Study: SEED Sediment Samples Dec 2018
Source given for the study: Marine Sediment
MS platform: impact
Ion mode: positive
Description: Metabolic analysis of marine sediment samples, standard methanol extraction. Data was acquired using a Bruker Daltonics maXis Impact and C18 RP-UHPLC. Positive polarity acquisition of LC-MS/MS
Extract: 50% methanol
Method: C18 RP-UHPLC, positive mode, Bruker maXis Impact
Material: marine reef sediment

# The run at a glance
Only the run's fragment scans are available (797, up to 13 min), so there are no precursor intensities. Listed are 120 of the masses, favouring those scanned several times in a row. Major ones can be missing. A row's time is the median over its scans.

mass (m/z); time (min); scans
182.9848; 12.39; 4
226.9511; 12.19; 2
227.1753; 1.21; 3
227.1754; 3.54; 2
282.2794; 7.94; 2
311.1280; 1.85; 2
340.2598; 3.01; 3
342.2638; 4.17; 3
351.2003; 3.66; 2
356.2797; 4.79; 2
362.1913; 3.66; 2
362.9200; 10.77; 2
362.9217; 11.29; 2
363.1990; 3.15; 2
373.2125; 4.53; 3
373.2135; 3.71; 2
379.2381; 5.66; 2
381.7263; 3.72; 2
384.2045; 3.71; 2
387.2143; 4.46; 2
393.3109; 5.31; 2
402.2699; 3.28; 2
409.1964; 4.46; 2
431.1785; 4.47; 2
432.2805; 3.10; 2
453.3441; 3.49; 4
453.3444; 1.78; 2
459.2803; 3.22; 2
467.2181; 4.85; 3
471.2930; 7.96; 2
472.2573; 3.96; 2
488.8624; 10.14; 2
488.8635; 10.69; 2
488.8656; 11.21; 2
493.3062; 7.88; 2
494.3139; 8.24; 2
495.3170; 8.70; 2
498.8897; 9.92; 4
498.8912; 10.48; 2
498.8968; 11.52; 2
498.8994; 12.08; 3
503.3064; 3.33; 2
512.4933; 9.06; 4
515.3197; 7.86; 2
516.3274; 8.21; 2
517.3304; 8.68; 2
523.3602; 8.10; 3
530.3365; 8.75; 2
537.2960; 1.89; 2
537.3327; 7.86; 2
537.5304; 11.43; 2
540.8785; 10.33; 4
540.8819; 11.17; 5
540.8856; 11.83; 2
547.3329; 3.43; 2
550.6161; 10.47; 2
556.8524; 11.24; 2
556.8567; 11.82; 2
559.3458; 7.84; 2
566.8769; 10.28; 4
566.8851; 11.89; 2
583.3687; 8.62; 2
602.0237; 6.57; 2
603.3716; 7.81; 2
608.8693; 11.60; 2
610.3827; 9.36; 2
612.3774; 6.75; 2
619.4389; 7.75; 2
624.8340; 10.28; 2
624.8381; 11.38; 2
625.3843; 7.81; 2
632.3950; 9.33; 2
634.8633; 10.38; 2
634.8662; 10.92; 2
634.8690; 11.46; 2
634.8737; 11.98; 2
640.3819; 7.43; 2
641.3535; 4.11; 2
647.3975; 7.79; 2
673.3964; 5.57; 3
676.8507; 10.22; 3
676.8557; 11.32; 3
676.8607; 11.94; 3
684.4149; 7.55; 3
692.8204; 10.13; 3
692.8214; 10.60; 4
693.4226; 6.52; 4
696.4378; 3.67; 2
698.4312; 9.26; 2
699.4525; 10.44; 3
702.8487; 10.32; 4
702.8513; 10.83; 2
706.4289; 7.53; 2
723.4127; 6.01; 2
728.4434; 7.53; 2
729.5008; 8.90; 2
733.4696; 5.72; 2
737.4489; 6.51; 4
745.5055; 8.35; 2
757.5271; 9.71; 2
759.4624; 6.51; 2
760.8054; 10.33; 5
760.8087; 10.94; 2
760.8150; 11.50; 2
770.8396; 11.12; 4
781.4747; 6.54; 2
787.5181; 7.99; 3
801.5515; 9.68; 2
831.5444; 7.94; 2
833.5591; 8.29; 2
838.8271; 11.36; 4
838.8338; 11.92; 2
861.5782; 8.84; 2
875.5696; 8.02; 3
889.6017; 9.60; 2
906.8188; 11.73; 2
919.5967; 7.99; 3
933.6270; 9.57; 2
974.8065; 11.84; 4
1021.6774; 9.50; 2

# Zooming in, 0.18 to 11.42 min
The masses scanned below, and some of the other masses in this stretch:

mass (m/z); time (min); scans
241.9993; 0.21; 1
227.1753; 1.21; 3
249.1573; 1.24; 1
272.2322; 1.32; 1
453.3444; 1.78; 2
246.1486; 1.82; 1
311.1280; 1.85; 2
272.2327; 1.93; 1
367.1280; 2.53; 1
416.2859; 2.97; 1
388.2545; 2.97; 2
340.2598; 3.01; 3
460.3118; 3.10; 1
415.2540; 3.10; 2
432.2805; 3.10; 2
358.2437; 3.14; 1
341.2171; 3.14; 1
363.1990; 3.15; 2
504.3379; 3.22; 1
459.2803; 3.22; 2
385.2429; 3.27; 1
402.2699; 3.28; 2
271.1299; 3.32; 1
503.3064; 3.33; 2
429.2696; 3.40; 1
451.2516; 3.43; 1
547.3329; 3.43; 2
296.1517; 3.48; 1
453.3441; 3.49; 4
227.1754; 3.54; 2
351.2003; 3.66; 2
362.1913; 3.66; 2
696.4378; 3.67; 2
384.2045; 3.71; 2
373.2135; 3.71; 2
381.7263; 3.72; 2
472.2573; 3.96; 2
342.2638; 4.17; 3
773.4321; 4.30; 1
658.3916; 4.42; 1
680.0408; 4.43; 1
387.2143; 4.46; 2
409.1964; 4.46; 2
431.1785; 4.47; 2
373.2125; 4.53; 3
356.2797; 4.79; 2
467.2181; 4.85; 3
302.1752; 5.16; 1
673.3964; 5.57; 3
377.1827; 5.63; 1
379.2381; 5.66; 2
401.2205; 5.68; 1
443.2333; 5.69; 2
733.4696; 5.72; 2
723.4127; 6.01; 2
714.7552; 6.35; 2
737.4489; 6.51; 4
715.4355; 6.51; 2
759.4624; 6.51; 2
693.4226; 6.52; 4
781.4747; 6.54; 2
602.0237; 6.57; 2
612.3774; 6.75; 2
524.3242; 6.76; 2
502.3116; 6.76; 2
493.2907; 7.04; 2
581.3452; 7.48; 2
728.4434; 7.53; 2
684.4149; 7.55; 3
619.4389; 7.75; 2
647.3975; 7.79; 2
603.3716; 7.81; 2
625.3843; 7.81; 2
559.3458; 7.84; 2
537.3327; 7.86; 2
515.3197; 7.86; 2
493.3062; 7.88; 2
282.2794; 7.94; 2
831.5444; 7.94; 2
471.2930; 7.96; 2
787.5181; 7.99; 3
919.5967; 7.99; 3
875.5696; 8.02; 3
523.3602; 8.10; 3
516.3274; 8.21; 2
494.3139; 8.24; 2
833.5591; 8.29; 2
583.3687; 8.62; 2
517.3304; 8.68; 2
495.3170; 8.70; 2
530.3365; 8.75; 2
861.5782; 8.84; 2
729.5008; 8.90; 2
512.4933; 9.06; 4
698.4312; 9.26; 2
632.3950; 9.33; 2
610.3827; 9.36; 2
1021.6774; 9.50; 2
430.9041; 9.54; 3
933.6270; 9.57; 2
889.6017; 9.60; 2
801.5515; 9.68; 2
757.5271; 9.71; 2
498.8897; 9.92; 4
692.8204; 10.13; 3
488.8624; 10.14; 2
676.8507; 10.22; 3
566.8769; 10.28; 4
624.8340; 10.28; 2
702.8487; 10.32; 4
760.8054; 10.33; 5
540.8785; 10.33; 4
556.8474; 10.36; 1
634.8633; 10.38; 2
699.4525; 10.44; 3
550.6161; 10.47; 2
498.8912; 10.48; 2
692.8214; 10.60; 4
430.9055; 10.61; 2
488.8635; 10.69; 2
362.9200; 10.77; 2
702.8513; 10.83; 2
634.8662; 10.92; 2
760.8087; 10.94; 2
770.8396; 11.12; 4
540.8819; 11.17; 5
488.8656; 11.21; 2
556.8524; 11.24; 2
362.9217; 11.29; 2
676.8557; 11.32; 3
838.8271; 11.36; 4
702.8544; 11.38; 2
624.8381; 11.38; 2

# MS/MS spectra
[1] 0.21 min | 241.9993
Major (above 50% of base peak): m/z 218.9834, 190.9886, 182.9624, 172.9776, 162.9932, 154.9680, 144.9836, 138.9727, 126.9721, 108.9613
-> Reads as inorganic or metal-containing ion. (p = 0.80)

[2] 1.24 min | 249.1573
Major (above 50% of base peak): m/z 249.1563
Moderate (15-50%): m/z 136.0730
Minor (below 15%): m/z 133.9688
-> Composition C12H22N2NaO2+; not identified further. This scan alone may not settle the call. (p = 0.98).
Peaks:
136.0730 = C6H11NNaO+
249.1563 = C12H22N2NaO2+ (precursor)

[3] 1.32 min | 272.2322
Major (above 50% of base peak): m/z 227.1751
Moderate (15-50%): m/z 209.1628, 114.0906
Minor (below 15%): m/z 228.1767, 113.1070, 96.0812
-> Precursor loses C2H7N to 227.1751. Low-mass fragments fit 96.0812 C6H10N+. No confident formula. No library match.

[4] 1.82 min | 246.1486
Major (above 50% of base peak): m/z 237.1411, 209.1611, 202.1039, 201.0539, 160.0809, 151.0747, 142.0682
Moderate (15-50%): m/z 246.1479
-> Tentative composition C15H20NO2+. Some main peaks are unassigned, so the spectrum may be mixed.

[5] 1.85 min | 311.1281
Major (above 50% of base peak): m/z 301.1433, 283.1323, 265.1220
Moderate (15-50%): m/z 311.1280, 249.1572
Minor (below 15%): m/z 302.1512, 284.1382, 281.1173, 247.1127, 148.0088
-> Tentative composition C19H19O4+. (p = 0.88).
Peaks:
265.1220 = C18H17O2+ (CH2O2 lost)
281.1173 = C18H17O3+ (CH2O lost)
283.1323 = C18H19O3+ (CO lost)
311.1280 = C19H19O4+ (precursor)

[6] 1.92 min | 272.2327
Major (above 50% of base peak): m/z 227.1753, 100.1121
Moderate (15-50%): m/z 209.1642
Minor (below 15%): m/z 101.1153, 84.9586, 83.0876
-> Precursor loses C2H7N to 227.1753. Low-mass fragments fit 100.1121 C6H14N+. Ranked ion formulas (unconfirmed): C14H30N3O2+ 0.15. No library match.

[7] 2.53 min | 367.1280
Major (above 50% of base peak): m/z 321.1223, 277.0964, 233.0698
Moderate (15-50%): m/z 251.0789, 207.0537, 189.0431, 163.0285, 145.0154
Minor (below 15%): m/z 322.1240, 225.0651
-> Precursor loses CH2O2 to 321.1223. Ranked ion formulas (unconfirmed): C12H23N4O7S+ 0.15. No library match.

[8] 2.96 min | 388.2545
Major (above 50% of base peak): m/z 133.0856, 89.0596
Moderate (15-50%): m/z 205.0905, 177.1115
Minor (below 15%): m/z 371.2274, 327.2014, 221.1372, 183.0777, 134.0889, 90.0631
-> [M+NH4]+ of C16H34O9, probably Octaethylene glycol, OCCOCCOCCOCCOCCOCCOCCOCCO. (p = 0.89). Class: Organooxygen compounds.
Candidates for C16H34O9 [M+NH4]+, with the chance of each:
Octaethylene glycol, OCCOCCOCCOCCOCCOCCOCCOCCO: 0.89
not listed: 0.11
Peaks:
89.0596 = C4H9O2+ (piece *CCOCCO)
133.0856 = C6H13O3+ (piece *CCOCCOCCO)
177.1115 = C8H17O4+ (piece *CCOCCOCCOCCO)
371.2274 = C16H35O9+ (NH3 lost)

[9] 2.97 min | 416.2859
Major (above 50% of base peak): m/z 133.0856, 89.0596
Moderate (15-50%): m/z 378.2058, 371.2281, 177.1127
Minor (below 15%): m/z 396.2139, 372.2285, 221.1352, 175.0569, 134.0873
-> Likely formula C18H38O9 ([M+NH4]+, ion C18H42NO9+). (p = 0.81). Class: Organooxygen compounds.
Candidates for C18H38O9 [M+NH4]+, with the chance of each:
3,6,9,12,15,18,21,24-octaoxahexacosan-1-ol, CCOCCOCCOCCOCCOCCOCCOCCOCCO: 0.41
not listed: 0.59
Peaks:
89.0596 = C4H9O2+
133.0856 = C6H13O3+
177.1127 = C8H17O4+
371.2281 = C16H35O9+ (C2H7N lost)

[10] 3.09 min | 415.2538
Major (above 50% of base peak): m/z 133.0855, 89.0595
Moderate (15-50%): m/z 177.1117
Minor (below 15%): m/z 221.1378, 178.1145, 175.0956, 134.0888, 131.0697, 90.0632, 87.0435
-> Level 2: Nonaethylene glycol | C18H38O10 | [M+H]+ | OCCOCCOCCOCCOCCOCCOCCOCCOCCO. (Organic oxygen compounds > Organooxygen compounds).
Peaks:
87.0435 = C4H7O2+
89.0595 = C4H9O2+ (piece *CCOCCO)
131.0697 = C6H11O3+
133.0855 = C6H13O3+ (piece *CCOCCOCCO)
175.0956 = C8H15O4+
177.1117 = C8H17O4+ (piece *CCOCCOCCOCCO)
221.1378 = C10H21O5+ (piece *CCOCCOCCOCCOCCO)

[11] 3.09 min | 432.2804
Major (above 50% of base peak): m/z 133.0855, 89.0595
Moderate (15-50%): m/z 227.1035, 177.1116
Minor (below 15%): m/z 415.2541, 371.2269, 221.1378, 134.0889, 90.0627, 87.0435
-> Elutes with scan 10, and the two masses fit one molecule, C18H38O10, as [M+H]+ there and [M+NH4]+ here. [M+NH4]+ of C18H38O10, probably Nonaethylene glycol, OCCOCCOCCOCCOCCOCCOCCOCCOCCO. (p = 0.86). Class: Organooxygen compounds.
Candidates for C18H38O10 [M+NH4]+, with the chance of each:
Nonaethylene glycol, OCCOCCOCCOCCOCCOCCOCCOCCOCCO: 0.86
not listed: 0.14
Peaks:
87.0435 = C4H7O2+
89.0595 = C4H9O2+ (piece *CCOCCO)
133.0855 = C6H13O3+ (piece *CCOCCOCCO)
177.1116 = C8H17O4+ (piece *CCOCCOCCOCCO)
221.1378 = C10H21O5+ (piece *CCOCCOCCOCCOCCO)
415.2541 = C18H39O10+ (NH3 lost)

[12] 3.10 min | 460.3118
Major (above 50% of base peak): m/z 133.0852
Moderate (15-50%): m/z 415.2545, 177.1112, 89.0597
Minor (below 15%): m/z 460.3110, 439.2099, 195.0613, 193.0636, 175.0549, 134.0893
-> Tentatively PEG-10EO, CCOCCOCCOCCOCCOCCOCCOCCOCCOCCO (C20H42O10, [M+NH4]+). (p = 0.53). Class: Organooxygen compounds.
Candidates for C20H42O10 [M+NH4]+, with the chance of each:
PEG-10EO, CCOCCOCCOCCOCCOCCOCCOCCOCCOCCO: 0.53
not listed: 0.47
Peaks:
89.0597 = C4H9O2+
133.0852 = C6H13O3+
177.1112 = C8H17O4+
415.2545 = C18H39O10+ (C2H7N lost)
460.3110 = C20H46NO10+ (precursor)

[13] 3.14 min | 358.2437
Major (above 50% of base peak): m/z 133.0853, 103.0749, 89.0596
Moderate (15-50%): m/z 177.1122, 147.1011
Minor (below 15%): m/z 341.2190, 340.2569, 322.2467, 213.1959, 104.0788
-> [M+NH4]+ of C15H32O8, probably COCCOCCOCCOCCOCCOCCOCCO. (p = 0.75). Class: Organooxygen compounds.
Candidates for C15H32O8 [M+NH4]+, with the chance of each:
COCCOCCOCCOCCOCCOCCOCCO: 0.75
not listed: 0.25
Peaks:
89.0596 = C4H9O2+
103.0749 = C5H11O2+ (piece *CCOCCOC)
133.0853 = C6H13O3+
147.1011 = C7H15O3+ (piece *CCOCCOCCOC)
177.1122 = C8H17O4+

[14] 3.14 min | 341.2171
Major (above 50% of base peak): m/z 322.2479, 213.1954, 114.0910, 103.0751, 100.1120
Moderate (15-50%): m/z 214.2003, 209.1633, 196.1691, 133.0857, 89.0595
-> Elutes with scan 13, and together they fit one molecule, C15H32O8, as [M+NH4]+ there and [M+H]+ here. So this ion is probably C15H33O8+.

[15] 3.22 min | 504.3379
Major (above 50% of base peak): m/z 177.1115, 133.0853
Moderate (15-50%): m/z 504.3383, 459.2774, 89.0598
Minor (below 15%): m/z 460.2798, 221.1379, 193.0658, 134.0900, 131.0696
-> Tentatively CCOCCOCCOCCOCCOCCOCCOCCOCCOCCOCCO (C22H46O11, [M+NH4]+). (p = 0.62). Class: Organooxygen compounds.
Candidates for C22H46O11 [M+NH4]+, with the chance of each:
CCOCCOCCOCCOCCOCCOCCOCCOCCOCCOCCO: 0.62
OCCOCCOCCOCCOCCCCOCCOCCOCCOCCOCCO: 0.03
not listed: 0.35
Peaks:
89.0598 = C4H9O2+
131.0696 = C6H11O3+
133.0853 = C6H13O3+
177.1115 = C8H17O4+
221.1379 = C10H21O5+
504.3383 = C22H50NO11+ (precursor)

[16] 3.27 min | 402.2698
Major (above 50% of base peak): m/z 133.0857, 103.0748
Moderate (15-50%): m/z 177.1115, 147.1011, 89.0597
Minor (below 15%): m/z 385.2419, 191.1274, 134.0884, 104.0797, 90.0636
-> [M+NH4]+ of C17H36O9, probably COCCOCCOCCOCCOCCOCCOCCOCCO. (p = 0.77). Class: Organooxygen compounds.
Candidates for C17H36O9 [M+NH4]+, with the chance of each:
COCCOCCOCCOCCOCCOCCOCCOCCO: 0.77
not listed: 0.23
Peaks:
89.0597 = C4H9O2+
103.0748 = C5H11O2+ (piece *CCOCCOC)
133.0857 = C6H13O3+
147.1011 = C7H15O3+ (piece *CCOCCOCCOC)
177.1115 = C8H17O4+
191.1274 = C9H19O4+ (piece *CCOCCOCCOCCOC)
385.2419 = C17H37O9+ (NH3 lost)

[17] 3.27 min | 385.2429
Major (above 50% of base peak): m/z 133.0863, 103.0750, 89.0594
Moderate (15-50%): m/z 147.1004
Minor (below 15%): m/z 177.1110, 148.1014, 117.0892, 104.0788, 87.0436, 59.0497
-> Comes out with scan 16, and the two masses fit one molecule, C17H36O9, as [M+NH4]+ there and [M+H]+ here. Tentatively COCCOCCOCCOCCOCCOCCOCCOCCO (C17H36O9, [M+H]+). (p = 0.67). Class: Organooxygen compounds.
Candidates for C17H36O9 [M+H]+, with the chance of each:
COCCOCCOCCOCCOCCOCCOCCOCCO: 0.67
not listed: 0.33
Peaks:
59.0497 = C3H7O+
89.0594 = C4H9O2+
103.0750 = C5H11O2+
133.0863 = C6H13O3+
177.1110 = C8H17O4+

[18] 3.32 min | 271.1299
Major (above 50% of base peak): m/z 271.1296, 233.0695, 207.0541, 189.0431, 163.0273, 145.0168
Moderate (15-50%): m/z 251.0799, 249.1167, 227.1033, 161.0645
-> Probably not a sample metabolite as such: calcium adduct ion, CaC9H24N2O3Na+. (p = 0.55)

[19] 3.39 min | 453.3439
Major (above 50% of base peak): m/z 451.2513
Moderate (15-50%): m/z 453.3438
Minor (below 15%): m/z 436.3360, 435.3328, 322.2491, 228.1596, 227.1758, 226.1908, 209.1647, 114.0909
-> Tentative composition C24H45N4O4+. Some main peaks are unassigned, so the spectrum may be mixed.

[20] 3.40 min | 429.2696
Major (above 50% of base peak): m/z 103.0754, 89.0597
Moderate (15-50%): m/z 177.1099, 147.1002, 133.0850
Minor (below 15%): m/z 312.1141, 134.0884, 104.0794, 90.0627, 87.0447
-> [M+H]+ of C19H40O10, probably nonaethylene glycol monomethyl ether, COCCOCCOCCOCCOCCOCCOCCOCCOCCO. (p = 0.76). Class: Organooxygen compounds.
Candidates for C19H40O10 [M+H]+, with the chance of each:
nonaethylene glycol monomethyl ether, COCCOCCOCCOCCOCCOCCOCCOCCOCCO: 0.76
not listed: 0.24
Peaks:
87.0447 = C4H7O2+
89.0597 = C4H9O2+
103.0754 = C5H11O2+ (piece *CCOCCOC)
133.0850 = C6H13O3+

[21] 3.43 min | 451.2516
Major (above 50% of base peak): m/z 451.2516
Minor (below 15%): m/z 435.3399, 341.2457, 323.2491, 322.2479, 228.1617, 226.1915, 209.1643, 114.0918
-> Appears at about the same time as scan 20, and the two masses fit one molecule, C19H40O10, as [M+H]+ there and [M+Na]+ here. That would make the ion C19H40NaO10+.

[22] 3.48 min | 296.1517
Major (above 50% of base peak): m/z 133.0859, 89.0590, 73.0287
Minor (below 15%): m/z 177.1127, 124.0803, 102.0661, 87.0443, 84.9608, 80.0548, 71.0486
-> Low-mass fragments fit 133.0859 C6H13O3+, 102.0661 C3H8N3O+, 89.0590 C4H9O2+, 73.0287 C3H5O2+. Often a marker: 133.0859 (polyethylene glycol unit), 89.0590 (polyethylene glycol unit); isomers are possible. No confident formula. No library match.

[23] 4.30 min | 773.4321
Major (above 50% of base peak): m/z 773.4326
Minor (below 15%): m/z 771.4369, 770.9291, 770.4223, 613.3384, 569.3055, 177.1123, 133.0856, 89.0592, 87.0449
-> Low-mass fragments fit 133.0856 C6H13O3+, 89.0592 C4H9O2+. Often a marker: 133.0856 (polyethylene glycol unit), 89.0592 (polyethylene glycol unit); isomers are possible. No confident formula. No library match.

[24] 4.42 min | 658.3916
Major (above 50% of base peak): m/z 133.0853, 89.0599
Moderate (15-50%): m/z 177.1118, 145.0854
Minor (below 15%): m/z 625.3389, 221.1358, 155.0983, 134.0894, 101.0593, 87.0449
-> Low-mass fragments fit 145.0854 C7H13O3+, 101.0593 C5H9O2+, 89.0599 C4H9O2+. Often a marker: 89.0599 (polyethylene glycol unit); isomers are possible. No confident formula. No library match.

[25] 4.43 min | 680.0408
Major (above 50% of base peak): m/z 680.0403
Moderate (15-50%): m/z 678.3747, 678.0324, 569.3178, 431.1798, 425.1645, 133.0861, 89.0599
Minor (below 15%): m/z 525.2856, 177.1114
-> Low-mass fragments fit 133.0861 C6H13O3+, 89.0599 C4H9O2+. Often a marker: 133.0861 (polyethylene glycol unit), 89.0599 (polyethylene glycol unit); isomers are possible. No confident formula. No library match.

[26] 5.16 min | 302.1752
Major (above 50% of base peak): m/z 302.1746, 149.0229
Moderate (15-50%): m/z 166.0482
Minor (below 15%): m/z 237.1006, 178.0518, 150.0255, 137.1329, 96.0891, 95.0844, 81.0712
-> Ranked ion formulas (unconfirmed): C18H24NO3+ 0.54. The first would be C18H23NO3 as [M+H]+. Under C18H24NO3+: fragment formulas: 149.0229 C8H5O3+, 137.1329 C10H17+. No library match.

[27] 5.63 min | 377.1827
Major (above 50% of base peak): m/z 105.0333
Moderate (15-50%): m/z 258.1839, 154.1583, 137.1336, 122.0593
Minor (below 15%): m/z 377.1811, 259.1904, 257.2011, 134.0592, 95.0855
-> Tentative composition C21H26N2NaO3+. This ion alone may not settle the call. (p = 0.71).
Peaks:
95.0855 = C7H11+
105.0333 = C7H5O+
122.0593 = C7H8NO+
134.0592 = C8H8NO+
154.1583 = C10H20N+
258.1839 = C17H24NO+
377.1811 = C21H26N2NaO3+ (precursor)

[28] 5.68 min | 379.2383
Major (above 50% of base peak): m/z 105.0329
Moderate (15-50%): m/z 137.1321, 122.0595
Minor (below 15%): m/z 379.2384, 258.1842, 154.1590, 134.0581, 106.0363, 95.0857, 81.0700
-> Tentatively N-[(5-benzamido-1,3,3-trimethylcyclohexyl)methyl]benzamide, CC1(C)CC(NC(=O)c2ccccc2)CC(C)(CNC(=O)c2ccccc2)C1 (C24H30N2O2, [M+H]+). (p = 0.65). Class: Benzene and substituted derivatives.
Candidates for C24H30N2O2 [M+H]+, with the chance of each:
N-[(5-benzamido-1,3,3-trimethylcyclohexyl)methyl]benzamide, CC1(C)CC(NC(=O)c2ccccc2)CC(C)(CNC(=O)c2ccccc2)C1: 0.65
N-[4-(2-benzamidopropan-2-yl)-1-methylcyclohexyl]benzamide, CC1(NC(=O)c2ccccc2)CCC(C(C)(C)NC(=O)c2ccccc2)CC1: 0.04
not listed: 0.31
Peaks:
105.0329 = C7H5O+
122.0595 = C7H8NO+
137.1321 = C10H17+
154.1590 = C10H20N+
258.1842 = C17H24NO+
379.2384 = C24H31N2O2+ (precursor)

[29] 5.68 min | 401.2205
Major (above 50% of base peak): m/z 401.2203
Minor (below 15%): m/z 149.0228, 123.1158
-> Appears at about the same time as scan 28, and together they fit one molecule, C24H30N2O2, as [M+H]+ there and [M+Na]+ here. Tentatively N-[(5-benzamido-1,3,3-trimethylcyclohexyl)methyl]benzamide, CC1(C)CC(NC(=O)c2ccccc2)CC(C)(CNC(=O)c2ccccc2)C1 (C24H30N2O2, [M+Na]+). (p = 0.60). Class: Benzene and substituted derivatives. This ion alone may not settle the call.
Peaks:
123.1158 = C9H15+
401.2203 = C24H30N2NaO2+ (precursor)

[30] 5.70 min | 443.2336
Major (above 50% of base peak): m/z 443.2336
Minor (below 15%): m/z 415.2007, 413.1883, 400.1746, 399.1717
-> Composition C28H31N2O3+; not identified further.

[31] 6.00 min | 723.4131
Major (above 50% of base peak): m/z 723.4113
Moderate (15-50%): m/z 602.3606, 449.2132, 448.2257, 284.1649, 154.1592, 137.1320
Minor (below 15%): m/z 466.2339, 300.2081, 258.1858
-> Likely formula C43H54N4O6 ([M+H]+, ion C43H55N4O6+). (p = 0.80).
Peaks:
137.1320 = C10H17+
154.1592 = C10H20N+
258.1858 = C17H24NO+
284.1649 = C18H22NO2+
300.2081 = C20H28O2+•
448.2257 = C31H30NO2+
466.2339 = C26H32N3O5+
723.4113 = C43H55N4O6+ (precursor)

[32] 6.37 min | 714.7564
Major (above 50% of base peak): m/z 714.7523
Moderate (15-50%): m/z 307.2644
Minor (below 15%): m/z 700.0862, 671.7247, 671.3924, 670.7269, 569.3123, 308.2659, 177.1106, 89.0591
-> Low-mass fragments fit 89.0591 C4H9O2+. Often a marker: 89.0591 (polyethylene glycol unit); isomers are possible. No confident formula. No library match.

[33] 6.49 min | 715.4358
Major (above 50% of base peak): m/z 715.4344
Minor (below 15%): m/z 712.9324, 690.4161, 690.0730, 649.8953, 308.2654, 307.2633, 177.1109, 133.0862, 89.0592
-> Low-mass fragments fit 133.0862 C6H13O3+, 89.0592 C4H9O2+. Often a marker: 133.0862 (polyethylene glycol unit), 89.0592 (polyethylene glycol unit); isomers are possible. No confident formula. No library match.

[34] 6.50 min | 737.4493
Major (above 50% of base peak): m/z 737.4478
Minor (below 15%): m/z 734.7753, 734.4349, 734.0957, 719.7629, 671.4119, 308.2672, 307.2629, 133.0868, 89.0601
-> Low-mass fragments fit 89.0601 C4H9O2+. Often a marker: 89.0601 (polyethylene glycol unit); isomers are possible. No confident formula. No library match.

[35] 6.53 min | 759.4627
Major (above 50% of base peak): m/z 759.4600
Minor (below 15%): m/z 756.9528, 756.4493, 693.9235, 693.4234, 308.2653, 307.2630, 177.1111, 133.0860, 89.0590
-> Low-mass fragments fit 133.0860 C6H13O3+. Often a marker: 133.0860 (polyethylene glycol unit); isomers are possible. No confident formula. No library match.

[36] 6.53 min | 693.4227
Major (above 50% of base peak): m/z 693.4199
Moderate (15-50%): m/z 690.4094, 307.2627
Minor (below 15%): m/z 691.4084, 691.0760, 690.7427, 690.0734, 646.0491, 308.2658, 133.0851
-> No confident formula. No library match.

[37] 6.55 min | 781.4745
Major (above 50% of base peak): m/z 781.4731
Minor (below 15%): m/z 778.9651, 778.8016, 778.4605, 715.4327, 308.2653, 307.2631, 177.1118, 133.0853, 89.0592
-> Tentative composition C42H69O13+. This scan alone may not settle the call. (p = 0.73).
Peaks:
89.0592 = C4H9O2+
133.0853 = C6H13O3+
177.1118 = C8H17O4+
307.2631 = C20H35O2+
781.4731 = C42H69O13+ (precursor)

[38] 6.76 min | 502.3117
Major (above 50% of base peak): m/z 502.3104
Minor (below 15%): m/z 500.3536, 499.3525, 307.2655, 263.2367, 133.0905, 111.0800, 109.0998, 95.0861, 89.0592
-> Low-mass fragments fit 111.0800 C7H11O+, 89.0592 C4H9O2+. Often a marker: 89.0592 (polyethylene glycol unit); isomers are possible. No confident formula. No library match.

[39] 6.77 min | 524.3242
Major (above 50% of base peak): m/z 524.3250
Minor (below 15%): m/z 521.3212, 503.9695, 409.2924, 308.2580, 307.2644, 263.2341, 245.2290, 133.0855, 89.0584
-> Low-mass fragments fit 133.0855 C6H13O3+. Often a marker: 133.0855 (polyethylene glycol unit); isomers are possible. No confident formula. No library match.

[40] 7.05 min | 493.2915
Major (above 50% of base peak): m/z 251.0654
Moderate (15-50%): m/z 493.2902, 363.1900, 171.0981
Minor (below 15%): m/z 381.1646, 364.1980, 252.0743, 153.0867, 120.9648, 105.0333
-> Likely formula C22H47O8P ([M+Na]+, ion C22H47NaO8P+). (p = 0.82).
Peaks:
105.0333 = C7H5O+
171.0981 = C7H16NaO3+
251.0654 = C7H17NaO6P+
363.1900 = C15H33NaO6P+
381.1646 = C14H31NaO8P+
493.2902 = C22H47NaO8P+ (precursor)

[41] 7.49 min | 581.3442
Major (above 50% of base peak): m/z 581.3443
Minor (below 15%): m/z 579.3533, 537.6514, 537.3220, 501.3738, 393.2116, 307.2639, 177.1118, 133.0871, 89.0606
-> Tentative composition C33H50NaO7+. This scan alone may not settle the call.

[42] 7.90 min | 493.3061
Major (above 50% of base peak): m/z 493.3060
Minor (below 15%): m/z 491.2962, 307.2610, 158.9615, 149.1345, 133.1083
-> Tentative composition C30H41N2O4+. This scan alone may not settle the call.

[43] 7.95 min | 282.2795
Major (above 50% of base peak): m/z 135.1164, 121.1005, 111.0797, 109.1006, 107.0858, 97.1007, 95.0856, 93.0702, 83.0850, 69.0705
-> Tentatively the lipid FA 18:1 amide (C18H35NO, [M+H]+). (p = 0.51).
Peaks:
69.0705 = C5H9+
83.0850 = C6H11+
93.0702 = C7H9+
95.0856 = C7H11+
97.1007 = C7H13+
107.0858 = C8H11+
109.1006 = C8H13+
111.0797 = C7H11O+
121.1005 = C9H13+
135.1164 = C10H15+

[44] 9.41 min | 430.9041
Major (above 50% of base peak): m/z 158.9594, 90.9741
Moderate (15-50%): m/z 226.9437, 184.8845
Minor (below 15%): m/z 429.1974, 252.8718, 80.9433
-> Reads as inorganic or metal-containing ion. (p = 0.80)

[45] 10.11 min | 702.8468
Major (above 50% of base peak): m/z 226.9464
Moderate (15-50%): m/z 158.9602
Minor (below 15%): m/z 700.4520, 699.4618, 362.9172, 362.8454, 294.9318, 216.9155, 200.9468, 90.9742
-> Ranked ion formulas (unconfirmed): C14H15BrCl2KN2O19+ 0.65. The first would be C14H15BrCl2N2O19 as [M+K]+. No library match.

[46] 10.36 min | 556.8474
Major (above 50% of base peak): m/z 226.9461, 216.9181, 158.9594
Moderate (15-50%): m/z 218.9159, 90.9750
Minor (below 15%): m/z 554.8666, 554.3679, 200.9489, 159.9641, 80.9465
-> Reads as inorganic or metal-containing ion. (p = 0.80)

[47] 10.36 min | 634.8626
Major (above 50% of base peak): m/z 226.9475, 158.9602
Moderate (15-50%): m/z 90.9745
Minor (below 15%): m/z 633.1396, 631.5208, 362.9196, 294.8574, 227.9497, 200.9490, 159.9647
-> Reads as inorganic or metal-containing ion. (p = 0.80)

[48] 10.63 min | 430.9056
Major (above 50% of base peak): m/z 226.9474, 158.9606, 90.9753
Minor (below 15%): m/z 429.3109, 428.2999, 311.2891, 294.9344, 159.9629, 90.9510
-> Reads as inorganic or metal-containing ion. (p = 0.80)

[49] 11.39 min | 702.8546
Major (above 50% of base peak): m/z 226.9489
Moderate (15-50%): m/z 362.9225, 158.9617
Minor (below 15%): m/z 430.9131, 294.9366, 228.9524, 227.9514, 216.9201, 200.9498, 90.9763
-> Probably not a sample metabolite as such: salt cluster ion, C7H14O21P2Na9+. (p = 0.82)

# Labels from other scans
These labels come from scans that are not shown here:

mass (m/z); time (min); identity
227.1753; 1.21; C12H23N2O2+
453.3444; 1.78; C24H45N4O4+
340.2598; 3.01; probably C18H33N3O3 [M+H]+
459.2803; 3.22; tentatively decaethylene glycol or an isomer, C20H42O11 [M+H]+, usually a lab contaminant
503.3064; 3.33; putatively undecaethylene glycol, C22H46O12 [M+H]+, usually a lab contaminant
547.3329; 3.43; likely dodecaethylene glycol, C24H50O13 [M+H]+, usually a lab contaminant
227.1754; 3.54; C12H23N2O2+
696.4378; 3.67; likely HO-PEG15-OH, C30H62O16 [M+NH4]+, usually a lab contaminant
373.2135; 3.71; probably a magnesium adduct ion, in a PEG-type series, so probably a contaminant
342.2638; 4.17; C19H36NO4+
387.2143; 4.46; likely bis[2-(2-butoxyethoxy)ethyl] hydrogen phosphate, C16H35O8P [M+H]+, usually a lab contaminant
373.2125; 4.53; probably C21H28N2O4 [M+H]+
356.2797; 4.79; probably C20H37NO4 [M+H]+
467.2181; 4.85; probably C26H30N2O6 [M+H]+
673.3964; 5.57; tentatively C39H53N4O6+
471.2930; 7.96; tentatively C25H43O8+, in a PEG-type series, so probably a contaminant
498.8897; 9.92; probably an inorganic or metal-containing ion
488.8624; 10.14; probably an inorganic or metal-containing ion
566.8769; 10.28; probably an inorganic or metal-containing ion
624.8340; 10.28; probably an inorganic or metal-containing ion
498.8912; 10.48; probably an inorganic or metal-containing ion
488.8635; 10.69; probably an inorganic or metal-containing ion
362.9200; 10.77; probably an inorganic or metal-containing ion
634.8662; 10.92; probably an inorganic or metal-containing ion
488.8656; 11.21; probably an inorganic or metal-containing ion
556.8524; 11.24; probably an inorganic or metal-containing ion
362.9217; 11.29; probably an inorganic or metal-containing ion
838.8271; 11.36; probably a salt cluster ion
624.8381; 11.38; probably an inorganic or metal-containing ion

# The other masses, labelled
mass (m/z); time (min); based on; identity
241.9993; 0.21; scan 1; probably an inorganic or metal-containing ion
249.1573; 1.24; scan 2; probably C12H22N2NaO2+
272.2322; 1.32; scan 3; unlabelled
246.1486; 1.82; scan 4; tentatively C15H20NO2+ (the spectrum may be mixed)
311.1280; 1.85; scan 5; tentatively C19H19O4+
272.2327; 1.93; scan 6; unlabelled
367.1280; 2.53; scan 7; unlabelled
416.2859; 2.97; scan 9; probably C18H38O9 [M+NH4]+
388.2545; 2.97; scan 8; likely Octaethylene glycol, C16H34O9 [M+NH4]+, usually a lab contaminant
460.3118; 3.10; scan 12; tentatively PEG-10EO, C20H42O10 [M+NH4]+, usually a lab contaminant
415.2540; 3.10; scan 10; putatively Nonaethylene glycol, C18H38O10 [M+H]+, usually a lab contaminant
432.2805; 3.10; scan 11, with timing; probably [M+NH4]+ of the molecule that gives 415.2540 (putatively Nonaethylene glycol), usually a lab contaminant
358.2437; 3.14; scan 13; likely COCCOCCOCCOCCOCCOCCOCCO, C15H32O8 [M+NH4]+, usually a lab contaminant
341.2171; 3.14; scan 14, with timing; probably [M+H]+ of the molecule that gives 358.2437 (likely COCCOCCOCCOCCOCCOCCOCCO), usually a lab contaminant
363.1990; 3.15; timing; probably [M+Na]+ of the molecule that gives 358.2437 (likely COCCOCCOCCOCCOCCOCCOCCO), usually a lab contaminant
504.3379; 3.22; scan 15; tentatively CCOCCOCCOCCOCCOCCOCCOCCOCCOCCOCCO, C22H46O11 [M+NH4]+, usually a lab contaminant
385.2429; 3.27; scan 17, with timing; probably [M+H]+ of the molecule that gives 402.2699 (likely COCCOCCOCCOCCOCCOCCOCCOCCO), usually a lab contaminant
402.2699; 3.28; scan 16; likely COCCOCCOCCOCCOCCOCCOCCOCCO, C17H36O9 [M+NH4]+, usually a lab contaminant
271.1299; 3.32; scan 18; probably a calcium adduct ion
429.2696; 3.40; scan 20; likely nonaethylene glycol monomethyl ether, C19H40O10 [M+H]+, usually a lab contaminant
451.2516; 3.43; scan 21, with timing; probably [M+Na]+ of the molecule that gives 429.2696 (likely nonaethylene glycol monomethyl ether), usually a lab contaminant
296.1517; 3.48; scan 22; unlabelled
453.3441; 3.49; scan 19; tentatively C24H45N4O4+ (the spectrum may be mixed)
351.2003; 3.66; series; likely an ethoxylated polymer, one of a series 44.026 Da apart in neutral mass
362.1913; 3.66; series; likely an ethoxylated polymer, one of a series 44.026 Da apart in neutral mass
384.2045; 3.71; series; likely an ethoxylated polymer, one of a series 44.026 Da apart in neutral mass
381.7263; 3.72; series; likely an ethoxylated polymer, one of a series 44.026 Da apart in neutral mass
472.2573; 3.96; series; likely an ethoxylated polymer, one of a series 44.026 Da apart in neutral mass
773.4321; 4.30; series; likely an ethoxylated polymer, one of a series 44.026 Da apart in neutral mass
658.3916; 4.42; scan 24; unlabelled
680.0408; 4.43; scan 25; unlabelled
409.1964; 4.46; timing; probably [M+Na]+ of the molecule that gives 387.2143 (C16H35O8P), usually a lab contaminant
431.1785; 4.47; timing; probably [M+2Na-H]+ of the molecule that gives 387.2143 (C16H35O8P), usually a lab contaminant
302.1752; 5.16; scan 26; unlabelled
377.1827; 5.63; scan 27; tentatively C21H26N2NaO3+
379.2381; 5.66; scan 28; tentatively N-[(5-benzamido-1,3,3-trimethylcyclohexyl)methyl]benzamide, C24H30N2O2 [M+H]+, usually a lab contaminant
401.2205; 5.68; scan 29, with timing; probably [M+Na]+ of the molecule that gives 379.2381 (C24H30N2O2), usually a lab contaminant
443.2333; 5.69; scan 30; probably C28H31N2O3+
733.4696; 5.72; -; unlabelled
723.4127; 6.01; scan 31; probably C43H54N4O6 [M+H]+
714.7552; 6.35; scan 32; unlabelled
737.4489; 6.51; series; likely an ethoxylated polymer, one of a series 44.026 Da apart in neutral mass
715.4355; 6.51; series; likely an ethoxylated polymer, one of a series 44.026 Da apart in neutral mass
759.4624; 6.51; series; likely an ethoxylated polymer, one of a series 44.026 Da apart in neutral mass
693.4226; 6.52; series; likely an ethoxylated polymer, one of a series 44.026 Da apart in neutral mass
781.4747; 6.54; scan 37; tentatively C42H69O13+, in a PEG-type series, so probably a contaminant
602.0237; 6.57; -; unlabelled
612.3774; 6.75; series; likely an ethoxylated polymer, one of a series 44.026 Da apart in neutral mass
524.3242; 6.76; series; likely an ethoxylated polymer, one of a series 44.026 Da apart in neutral mass
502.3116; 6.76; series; likely an ethoxylated polymer, one of a series 44.026 Da apart in neutral mass
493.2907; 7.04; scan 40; probably C22H47O8P [M+Na]+
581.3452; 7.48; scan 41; tentatively C33H50NaO7+
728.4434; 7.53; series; likely an ethoxylated polymer, one of a series 44.026 Da apart in neutral mass
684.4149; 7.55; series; likely an ethoxylated polymer, one of a series 44.026 Da apart in neutral mass
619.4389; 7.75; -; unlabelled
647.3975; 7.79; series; likely an ethoxylated polymer, one of a series 44.026 Da apart in neutral mass
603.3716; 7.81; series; likely an ethoxylated polymer, one of a series 44.026 Da apart in neutral mass
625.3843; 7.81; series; likely an ethoxylated polymer, one of a series 44.026 Da apart in neutral mass
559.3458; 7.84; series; likely an ethoxylated polymer, one of a series 44.026 Da apart in neutral mass
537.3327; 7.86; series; likely an ethoxylated polymer, one of a series 44.026 Da apart in neutral mass
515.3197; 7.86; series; likely an ethoxylated polymer, one of a series 44.026 Da apart in neutral mass
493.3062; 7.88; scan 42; tentatively C30H41N2O4+
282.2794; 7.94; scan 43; tentatively FA 18:1 amide, C18H35NO [M+H]+, usually a lab contaminant
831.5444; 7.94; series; likely an ethoxylated polymer, one of a series 44.026 Da apart in neutral mass
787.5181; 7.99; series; likely an ethoxylated polymer, one of a series 44.026 Da apart in neutral mass
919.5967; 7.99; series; likely an ethoxylated polymer, one of a series 44.026 Da apart in neutral mass
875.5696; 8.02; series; likely an ethoxylated polymer, one of a series 44.026 Da apart in neutral mass
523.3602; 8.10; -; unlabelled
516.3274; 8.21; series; likely an ethoxylated polymer, one of a series 44.026 Da apart in neutral mass
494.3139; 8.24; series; likely an ethoxylated polymer, one of a series 44.026 Da apart in neutral mass
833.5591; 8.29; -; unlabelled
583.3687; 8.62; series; likely an ethoxylated polymer, one of a series 44.026 Da apart in neutral mass
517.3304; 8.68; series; likely an ethoxylated polymer, one of a series 44.026 Da apart in neutral mass
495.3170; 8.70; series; likely an ethoxylated polymer, one of a series 44.026 Da apart in neutral mass
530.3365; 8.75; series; likely an ethoxylated polymer, one of a series 44.026 Da apart in neutral mass
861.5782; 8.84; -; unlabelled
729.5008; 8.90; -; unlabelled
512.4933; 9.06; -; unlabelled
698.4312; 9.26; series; likely an ethoxylated polymer, one of a series 44.026 Da apart in neutral mass
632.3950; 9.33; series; likely an ethoxylated polymer, one of a series 44.026 Da apart in neutral mass
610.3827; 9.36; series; likely an ethoxylated polymer, one of a series 44.026 Da apart in neutral mass
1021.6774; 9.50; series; likely an ethoxylated polymer, one of a series 44.026 Da apart in neutral mass
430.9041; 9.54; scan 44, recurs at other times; probably an inorganic or metal-containing ion (perhaps background, or a peak's tail)
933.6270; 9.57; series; likely an ethoxylated polymer, one of a series 44.026 Da apart in neutral mass
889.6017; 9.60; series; likely an ethoxylated polymer, one of a series 44.026 Da apart in neutral mass
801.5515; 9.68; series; likely an ethoxylated polymer, one of a series 44.026 Da apart in neutral mass
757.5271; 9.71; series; likely an ethoxylated polymer, one of a series 44.026 Da apart in neutral mass
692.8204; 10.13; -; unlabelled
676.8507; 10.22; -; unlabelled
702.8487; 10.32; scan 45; unlabelled
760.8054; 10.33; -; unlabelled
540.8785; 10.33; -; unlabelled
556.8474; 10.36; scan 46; probably an inorganic or metal-containing ion
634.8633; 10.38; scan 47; probably an inorganic or metal-containing ion
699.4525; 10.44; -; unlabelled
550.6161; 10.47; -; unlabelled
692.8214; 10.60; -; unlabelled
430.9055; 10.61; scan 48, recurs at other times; probably an inorganic or metal-containing ion (perhaps background, or a peak's tail)
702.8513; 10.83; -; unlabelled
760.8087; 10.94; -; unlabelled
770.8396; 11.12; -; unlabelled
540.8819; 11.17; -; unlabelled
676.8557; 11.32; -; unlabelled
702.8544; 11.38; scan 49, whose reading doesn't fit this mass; unlabelled

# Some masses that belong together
- At 3.10 min, 2 masses probably come from one molecule, putatively Nonaethylene glycol (C18H38O10), usually a lab contaminant: 415.2540 [M+H]+ and 432.2805 [M+NH4]+.
- At 3.14 min, 3 masses probably come from one molecule, likely COCCOCCOCCOCCOCCOCCOCCO (C15H32O8), usually a lab contaminant: 358.2437 [M+NH4]+, 341.2171 [M+H]+ and 363.1990 [M+Na]+.
- At 3.28 min, 2 masses probably come from one molecule, likely COCCOCCOCCOCCOCCOCCOCCOCCO (C17H36O9), usually a lab contaminant: 402.2699 [M+NH4]+ and 385.2429 [M+H]+.
- At 3.40 min, 2 masses probably come from one molecule, likely nonaethylene glycol monomethyl ether (C19H40O10), usually a lab contaminant: 429.2696 [M+H]+ and 451.2516 [M+Na]+.
- At 4.46 min, 3 masses probably come from one molecule, likely bis[2-(2-butoxyethoxy)ethyl] hydrogen phosphate (C16H35O8P), usually a lab contaminant: 387.2143 [M+H]+, 409.1964 [M+Na]+ and 431.1785 [M+2Na-H]+.
- At 5.66 min, 2 masses probably come from one molecule, tentatively N-[(5-benzamido-1,3,3-trimethylcyclohexyl)methyl]benzamide (C24H30N2O2), usually a lab contaminant: 379.2381 [M+H]+ and 401.2205 [M+Na]+.